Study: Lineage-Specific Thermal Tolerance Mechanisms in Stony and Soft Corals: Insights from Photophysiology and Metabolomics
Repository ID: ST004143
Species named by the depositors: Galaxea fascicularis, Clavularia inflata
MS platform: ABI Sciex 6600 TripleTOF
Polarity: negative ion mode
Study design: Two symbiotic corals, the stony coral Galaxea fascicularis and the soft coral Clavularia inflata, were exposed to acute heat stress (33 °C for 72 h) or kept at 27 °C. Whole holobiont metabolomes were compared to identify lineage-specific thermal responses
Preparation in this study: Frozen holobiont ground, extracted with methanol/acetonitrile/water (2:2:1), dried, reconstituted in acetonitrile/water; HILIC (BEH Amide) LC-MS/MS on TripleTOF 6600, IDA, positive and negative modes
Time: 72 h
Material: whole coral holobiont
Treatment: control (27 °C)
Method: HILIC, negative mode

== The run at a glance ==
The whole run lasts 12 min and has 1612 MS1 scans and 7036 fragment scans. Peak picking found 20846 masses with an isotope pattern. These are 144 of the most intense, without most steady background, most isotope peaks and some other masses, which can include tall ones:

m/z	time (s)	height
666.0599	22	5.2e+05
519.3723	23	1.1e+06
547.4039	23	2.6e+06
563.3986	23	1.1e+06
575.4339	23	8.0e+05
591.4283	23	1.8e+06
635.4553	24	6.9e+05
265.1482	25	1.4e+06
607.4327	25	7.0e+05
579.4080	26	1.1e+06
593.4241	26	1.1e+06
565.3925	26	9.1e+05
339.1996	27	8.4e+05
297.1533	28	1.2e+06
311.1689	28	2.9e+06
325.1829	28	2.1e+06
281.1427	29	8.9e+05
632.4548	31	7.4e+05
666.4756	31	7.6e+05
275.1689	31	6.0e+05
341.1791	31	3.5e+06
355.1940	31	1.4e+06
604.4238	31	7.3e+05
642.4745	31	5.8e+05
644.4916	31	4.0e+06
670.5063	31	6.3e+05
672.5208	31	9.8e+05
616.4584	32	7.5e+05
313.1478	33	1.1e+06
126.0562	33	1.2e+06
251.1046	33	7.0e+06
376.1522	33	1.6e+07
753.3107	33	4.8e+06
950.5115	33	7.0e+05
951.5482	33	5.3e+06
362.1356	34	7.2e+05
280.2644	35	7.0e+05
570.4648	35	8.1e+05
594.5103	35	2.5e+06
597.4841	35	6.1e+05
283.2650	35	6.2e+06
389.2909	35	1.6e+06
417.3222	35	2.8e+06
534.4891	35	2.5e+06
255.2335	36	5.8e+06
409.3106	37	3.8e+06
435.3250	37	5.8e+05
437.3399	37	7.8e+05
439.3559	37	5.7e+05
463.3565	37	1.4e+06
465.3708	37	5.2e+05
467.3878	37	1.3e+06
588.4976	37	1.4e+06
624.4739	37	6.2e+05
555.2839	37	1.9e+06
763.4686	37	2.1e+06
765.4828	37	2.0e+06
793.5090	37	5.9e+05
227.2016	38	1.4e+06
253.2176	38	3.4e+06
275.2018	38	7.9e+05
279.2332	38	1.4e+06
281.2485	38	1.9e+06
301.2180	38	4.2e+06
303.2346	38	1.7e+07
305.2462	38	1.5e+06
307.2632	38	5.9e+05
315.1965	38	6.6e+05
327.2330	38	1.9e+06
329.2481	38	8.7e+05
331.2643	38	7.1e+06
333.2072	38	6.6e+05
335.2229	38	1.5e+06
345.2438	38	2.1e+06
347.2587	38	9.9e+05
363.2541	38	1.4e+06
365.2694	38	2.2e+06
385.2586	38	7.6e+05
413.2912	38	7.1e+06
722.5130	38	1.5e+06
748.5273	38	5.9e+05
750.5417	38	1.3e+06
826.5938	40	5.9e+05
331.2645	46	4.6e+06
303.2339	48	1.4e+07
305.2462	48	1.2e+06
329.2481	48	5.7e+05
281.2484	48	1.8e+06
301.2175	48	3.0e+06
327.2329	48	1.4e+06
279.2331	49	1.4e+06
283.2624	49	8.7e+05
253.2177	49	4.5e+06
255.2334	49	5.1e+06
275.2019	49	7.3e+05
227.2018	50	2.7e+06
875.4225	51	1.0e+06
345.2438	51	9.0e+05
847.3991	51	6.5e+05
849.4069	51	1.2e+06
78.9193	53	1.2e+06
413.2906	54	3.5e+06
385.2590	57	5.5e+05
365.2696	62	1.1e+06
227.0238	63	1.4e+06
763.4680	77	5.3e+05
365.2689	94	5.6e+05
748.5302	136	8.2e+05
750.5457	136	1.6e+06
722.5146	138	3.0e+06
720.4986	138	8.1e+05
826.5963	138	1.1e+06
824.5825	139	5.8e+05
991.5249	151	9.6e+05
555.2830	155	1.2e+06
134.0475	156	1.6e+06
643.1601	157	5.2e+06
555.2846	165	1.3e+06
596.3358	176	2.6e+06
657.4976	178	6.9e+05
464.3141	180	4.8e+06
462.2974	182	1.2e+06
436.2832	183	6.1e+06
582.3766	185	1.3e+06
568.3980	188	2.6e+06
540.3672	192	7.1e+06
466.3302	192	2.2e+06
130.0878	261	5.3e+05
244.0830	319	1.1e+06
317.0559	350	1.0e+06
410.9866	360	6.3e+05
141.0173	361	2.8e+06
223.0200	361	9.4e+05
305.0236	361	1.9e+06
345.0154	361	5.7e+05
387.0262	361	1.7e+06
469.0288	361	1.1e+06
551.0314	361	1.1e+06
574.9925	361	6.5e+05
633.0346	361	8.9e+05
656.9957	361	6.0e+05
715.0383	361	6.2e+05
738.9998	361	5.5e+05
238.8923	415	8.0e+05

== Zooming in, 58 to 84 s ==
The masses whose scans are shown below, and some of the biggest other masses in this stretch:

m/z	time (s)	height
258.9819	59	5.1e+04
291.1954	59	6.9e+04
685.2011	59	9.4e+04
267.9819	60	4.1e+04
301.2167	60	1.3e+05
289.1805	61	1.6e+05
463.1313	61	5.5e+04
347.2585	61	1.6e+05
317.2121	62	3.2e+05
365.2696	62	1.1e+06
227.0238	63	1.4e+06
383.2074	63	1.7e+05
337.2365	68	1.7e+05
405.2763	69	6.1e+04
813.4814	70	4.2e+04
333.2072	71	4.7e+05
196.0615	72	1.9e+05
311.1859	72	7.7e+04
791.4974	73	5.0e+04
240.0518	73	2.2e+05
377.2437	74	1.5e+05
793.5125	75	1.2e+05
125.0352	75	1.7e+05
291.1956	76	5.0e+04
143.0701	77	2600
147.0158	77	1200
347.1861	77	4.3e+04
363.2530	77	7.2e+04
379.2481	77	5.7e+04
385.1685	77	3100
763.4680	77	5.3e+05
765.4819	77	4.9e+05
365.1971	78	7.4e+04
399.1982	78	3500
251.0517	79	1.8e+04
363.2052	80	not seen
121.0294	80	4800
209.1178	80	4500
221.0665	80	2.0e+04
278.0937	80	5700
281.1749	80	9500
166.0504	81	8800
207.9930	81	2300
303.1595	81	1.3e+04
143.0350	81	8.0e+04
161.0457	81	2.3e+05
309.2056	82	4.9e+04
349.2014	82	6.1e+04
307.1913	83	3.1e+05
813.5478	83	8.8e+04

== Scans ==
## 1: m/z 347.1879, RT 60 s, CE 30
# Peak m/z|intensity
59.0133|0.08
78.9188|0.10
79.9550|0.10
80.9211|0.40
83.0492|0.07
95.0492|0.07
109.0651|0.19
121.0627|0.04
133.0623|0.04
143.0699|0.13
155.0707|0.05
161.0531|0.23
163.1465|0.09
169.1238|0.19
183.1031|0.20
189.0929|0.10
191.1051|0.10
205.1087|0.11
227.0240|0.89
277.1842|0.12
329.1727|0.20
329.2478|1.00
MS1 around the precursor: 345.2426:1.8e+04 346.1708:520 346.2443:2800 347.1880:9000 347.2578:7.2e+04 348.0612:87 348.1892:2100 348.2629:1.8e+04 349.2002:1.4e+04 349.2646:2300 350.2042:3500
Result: Tentative composition C20H27O5-. This scan alone may not settle the call. The spectrum may be mixed.

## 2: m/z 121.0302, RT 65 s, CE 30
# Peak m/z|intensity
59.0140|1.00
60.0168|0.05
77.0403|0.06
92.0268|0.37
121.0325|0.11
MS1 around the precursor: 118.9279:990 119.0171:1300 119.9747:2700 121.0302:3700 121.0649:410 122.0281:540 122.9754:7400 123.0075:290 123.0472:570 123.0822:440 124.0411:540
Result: Likely formula C7H6O2 ([M-H]-, ion C7H5O2-).

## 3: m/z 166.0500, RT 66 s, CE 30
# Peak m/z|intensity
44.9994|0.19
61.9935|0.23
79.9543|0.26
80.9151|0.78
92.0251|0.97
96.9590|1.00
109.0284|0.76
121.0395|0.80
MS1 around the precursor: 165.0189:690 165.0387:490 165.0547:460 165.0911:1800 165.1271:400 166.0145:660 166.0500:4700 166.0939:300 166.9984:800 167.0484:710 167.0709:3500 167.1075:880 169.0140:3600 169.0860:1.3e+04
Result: Tentative composition C8H8NO3-. This ion alone may not settle the call. Some main peaks are unassigned, so the spectrum may be mixed.

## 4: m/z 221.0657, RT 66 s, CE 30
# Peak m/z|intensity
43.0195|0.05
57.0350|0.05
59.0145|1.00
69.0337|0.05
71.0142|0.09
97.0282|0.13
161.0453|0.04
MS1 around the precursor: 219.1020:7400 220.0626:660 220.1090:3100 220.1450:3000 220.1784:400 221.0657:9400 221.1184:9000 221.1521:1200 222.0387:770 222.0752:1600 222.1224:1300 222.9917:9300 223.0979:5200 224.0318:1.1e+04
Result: Tentative composition C8H13O7-. (p = 0.61) The spectrum may be mixed.
Peaks: 43.0195 C2H3O-; 57.0350 C3H5O-; 59.0145 C2H3O2-; 69.0337 C4H5O-; 71.0142 C3H3O2-; 161.0453 C6H9O5- (C2H4O2 lost)
Chance of each structure for C8H14O7 [M-H]-: CC(=O)OCC(O)C1OC(O)C(O)C1O, p=10%; CC(=O)OCC1OC(O)C(O)C(O)C1O, p=10%; [(2S,3R,5S,6R)-2,3,4,5,6-pentahydroxycyclohexyl] acetate, CC(=O)OC1C(O)C(O)C(O)C(O)C1O, p=4%; CC(=O)OC1OC(C(O)CO)C(O)C1O, p=3%; something else, p=73%

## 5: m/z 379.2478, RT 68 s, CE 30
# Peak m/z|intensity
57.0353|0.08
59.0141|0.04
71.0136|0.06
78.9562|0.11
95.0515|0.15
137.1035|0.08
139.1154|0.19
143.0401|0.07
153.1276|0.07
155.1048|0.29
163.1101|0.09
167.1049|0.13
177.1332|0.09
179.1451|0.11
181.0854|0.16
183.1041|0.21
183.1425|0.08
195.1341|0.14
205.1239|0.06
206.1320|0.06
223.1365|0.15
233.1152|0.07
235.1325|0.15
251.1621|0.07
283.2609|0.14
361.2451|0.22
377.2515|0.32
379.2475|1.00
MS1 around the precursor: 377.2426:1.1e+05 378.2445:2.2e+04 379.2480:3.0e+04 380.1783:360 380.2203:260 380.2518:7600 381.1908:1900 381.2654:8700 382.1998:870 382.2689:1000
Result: Tentative composition C22H35O5-.

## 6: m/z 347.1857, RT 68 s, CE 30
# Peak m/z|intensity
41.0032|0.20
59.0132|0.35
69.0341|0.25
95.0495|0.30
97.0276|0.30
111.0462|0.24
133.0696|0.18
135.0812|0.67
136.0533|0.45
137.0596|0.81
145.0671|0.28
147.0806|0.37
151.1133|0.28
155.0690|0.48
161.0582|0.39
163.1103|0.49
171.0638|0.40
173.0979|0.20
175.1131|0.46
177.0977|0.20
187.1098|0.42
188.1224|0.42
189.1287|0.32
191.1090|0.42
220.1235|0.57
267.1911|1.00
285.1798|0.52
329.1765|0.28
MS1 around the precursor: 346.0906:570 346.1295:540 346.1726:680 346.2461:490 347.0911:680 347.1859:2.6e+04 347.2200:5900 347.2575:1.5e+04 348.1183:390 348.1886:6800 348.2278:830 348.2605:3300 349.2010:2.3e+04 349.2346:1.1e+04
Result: Ion formula C20H27O5-; adduct and structure open.

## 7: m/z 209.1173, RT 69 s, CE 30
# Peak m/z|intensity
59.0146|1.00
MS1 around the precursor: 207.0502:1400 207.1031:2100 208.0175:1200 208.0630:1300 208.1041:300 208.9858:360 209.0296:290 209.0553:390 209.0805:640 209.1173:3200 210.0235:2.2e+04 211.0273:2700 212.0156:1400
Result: Tentative composition C12H17O3-. (p = 0.64).
Peaks: 59.0146 C2H3O2-

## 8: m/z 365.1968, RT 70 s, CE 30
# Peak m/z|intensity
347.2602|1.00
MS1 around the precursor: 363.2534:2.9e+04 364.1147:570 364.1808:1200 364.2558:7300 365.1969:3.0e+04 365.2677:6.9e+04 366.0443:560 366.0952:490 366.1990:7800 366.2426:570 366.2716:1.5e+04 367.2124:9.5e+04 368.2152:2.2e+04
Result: Ion formula C20H29O6-; adduct and structure open. This ion alone may not settle the call. Some main peaks are unassigned, so the spectrum may be mixed. The spectrum may be mixed.

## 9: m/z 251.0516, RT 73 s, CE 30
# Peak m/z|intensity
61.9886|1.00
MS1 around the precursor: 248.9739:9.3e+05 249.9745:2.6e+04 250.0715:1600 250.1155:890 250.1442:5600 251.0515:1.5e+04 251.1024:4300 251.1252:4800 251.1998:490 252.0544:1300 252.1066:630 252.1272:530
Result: Tentative composition C7H11N2O8-. (p = 0.60)

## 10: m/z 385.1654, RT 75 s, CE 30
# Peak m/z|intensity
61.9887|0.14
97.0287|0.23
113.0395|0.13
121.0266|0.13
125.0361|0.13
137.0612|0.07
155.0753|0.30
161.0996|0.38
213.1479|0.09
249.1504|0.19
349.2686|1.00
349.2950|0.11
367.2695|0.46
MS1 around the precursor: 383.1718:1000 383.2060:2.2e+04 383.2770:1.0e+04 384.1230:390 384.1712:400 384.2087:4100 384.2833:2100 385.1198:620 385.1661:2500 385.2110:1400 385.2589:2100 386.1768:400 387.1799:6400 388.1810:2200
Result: Tentative composition C22H25O6-. Some main peaks are unassigned, so the spectrum may be mixed. The spectrum may be mixed.

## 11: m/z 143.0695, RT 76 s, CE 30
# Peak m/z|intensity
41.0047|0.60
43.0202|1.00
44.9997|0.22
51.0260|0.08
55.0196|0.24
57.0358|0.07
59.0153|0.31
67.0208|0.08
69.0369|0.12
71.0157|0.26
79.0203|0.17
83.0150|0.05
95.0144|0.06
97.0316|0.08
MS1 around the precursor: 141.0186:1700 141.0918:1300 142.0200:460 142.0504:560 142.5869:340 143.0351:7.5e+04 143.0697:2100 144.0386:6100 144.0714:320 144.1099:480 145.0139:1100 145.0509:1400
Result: Not annotated. The spectrum may be mixed.

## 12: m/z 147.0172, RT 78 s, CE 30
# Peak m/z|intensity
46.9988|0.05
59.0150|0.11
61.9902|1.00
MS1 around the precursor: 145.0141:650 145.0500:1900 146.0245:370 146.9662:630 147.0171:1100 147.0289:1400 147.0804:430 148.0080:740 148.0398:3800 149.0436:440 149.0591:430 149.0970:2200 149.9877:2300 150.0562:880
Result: Tentative composition C5H4N2NaO2-. This ion alone may not settle the call. Some main peaks are unassigned, so the spectrum may be mixed. The spectrum may be mixed.

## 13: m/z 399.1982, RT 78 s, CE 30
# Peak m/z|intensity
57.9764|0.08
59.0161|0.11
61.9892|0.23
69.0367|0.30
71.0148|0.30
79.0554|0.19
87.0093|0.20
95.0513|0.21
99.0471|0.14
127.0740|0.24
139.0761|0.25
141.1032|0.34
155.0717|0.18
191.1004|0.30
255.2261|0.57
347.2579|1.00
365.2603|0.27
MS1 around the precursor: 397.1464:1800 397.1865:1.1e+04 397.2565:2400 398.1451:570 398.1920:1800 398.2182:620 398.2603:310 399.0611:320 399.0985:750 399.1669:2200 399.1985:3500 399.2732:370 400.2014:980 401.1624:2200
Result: Fragments with one fitting formula: 155.0717 C8H11O3-, 87.0093 C3H3O3-, 79.0554 C6H7-. The spectrum may be mixed.

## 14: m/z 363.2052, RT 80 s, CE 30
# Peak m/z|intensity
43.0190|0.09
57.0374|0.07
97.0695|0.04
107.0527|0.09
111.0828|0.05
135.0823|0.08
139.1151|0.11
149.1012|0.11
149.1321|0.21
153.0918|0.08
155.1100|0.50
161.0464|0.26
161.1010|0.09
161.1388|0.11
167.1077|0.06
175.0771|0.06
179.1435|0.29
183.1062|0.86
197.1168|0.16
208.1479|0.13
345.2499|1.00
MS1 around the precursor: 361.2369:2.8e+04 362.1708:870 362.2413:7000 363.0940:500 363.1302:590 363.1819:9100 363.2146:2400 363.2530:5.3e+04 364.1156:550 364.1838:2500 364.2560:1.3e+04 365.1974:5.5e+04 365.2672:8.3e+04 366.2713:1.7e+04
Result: Fragments with one fitting formula: 135.0823 C9H11O-, 43.0190 C2H3O-.

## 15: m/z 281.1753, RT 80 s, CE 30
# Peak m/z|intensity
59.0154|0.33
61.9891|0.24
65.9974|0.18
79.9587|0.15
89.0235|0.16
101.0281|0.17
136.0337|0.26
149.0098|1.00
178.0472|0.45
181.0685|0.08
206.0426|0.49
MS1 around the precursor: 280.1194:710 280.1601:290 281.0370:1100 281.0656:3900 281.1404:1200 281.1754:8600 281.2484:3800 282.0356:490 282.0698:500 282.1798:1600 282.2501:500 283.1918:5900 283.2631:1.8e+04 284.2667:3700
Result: Tentative composition C16H25O4-. Some main peaks are unassigned, so the spectrum may be mixed. The spectrum may be mixed.

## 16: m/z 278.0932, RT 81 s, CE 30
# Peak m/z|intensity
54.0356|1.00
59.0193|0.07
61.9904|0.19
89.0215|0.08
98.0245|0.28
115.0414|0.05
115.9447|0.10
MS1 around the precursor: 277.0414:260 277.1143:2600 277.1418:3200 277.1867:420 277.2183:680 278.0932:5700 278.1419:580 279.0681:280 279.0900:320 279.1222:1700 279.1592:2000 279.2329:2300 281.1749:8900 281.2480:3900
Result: Formula candidates: C16H12N3O2- 0.36. Fragments with one fitting formula: 98.0245 C4H4NO2-, 54.0356 C3H4N-.

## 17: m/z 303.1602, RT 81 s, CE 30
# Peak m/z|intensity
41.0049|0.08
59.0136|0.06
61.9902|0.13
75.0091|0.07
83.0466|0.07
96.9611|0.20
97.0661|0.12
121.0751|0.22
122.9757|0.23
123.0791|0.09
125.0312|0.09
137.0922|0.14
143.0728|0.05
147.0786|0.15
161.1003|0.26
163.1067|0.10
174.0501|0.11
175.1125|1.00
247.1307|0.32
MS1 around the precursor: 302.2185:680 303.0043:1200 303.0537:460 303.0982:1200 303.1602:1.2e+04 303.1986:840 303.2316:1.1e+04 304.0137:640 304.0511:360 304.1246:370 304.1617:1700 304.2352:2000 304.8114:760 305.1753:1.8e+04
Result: Tentative composition C18H23O4-. Some main peaks are unassigned, so the spectrum may be mixed. The spectrum may be mixed.

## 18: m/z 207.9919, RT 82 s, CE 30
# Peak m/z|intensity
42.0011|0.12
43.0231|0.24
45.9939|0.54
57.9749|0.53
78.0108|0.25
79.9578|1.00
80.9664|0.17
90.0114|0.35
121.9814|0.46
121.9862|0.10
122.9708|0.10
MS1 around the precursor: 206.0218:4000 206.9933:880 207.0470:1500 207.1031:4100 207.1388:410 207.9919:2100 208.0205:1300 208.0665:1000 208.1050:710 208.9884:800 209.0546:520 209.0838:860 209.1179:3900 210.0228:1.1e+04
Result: Tentative composition C5H6NO6S-. (p = 0.50) The spectrum may be mixed.
Peaks: 57.9749 CNS-

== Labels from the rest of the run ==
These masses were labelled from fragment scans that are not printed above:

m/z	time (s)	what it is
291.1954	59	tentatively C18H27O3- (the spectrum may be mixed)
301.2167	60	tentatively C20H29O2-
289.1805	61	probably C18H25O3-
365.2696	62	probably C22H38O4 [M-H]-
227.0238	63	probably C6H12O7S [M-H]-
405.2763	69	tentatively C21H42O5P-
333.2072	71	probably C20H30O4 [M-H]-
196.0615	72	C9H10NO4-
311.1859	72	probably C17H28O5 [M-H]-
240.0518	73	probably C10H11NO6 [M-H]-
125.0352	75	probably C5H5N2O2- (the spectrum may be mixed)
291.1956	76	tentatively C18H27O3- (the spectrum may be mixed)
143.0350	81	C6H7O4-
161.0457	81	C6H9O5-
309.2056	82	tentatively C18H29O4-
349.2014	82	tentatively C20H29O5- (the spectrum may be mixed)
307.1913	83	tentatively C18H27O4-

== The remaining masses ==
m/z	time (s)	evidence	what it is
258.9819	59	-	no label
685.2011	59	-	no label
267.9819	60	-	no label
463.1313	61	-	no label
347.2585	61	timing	probably [M-H-H2O]- of the molecule that gives 365.2696 (C22H38O4)
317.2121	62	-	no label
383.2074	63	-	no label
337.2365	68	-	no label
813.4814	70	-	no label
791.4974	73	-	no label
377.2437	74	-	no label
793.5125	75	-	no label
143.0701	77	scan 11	no label
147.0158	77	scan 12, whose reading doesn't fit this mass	no label
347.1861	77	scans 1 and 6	tentatively C20H27O5- (the spectrum may be mixed)
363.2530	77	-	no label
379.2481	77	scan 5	tentatively C22H35O5-
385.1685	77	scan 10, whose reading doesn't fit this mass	no label
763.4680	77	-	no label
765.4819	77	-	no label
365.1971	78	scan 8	probably C20H29O6- (the spectrum may be mixed)
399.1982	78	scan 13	no label
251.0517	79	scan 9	tentatively C7H11N2O8-
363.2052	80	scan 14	no label
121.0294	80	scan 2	probably C7H6O2 [M-H]-
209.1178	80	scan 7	tentatively C12H17O3-
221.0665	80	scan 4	tentatively C8H13O7- (the spectrum may be mixed)
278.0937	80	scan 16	no label
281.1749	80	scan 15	tentatively C16H25O4- (the spectrum may be mixed)
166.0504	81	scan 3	tentatively C8H8NO3- (the spectrum may be mixed)
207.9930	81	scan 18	tentatively C5H6NO6S- (the spectrum may be mixed)
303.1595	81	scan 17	tentatively C18H23O4- (the spectrum may be mixed)
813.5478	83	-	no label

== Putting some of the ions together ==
- At 62 s, 2 masses probably come from one molecule, C22H38O4: 365.2696 [M-H]- and 347.2585 [M-H-H2O]-.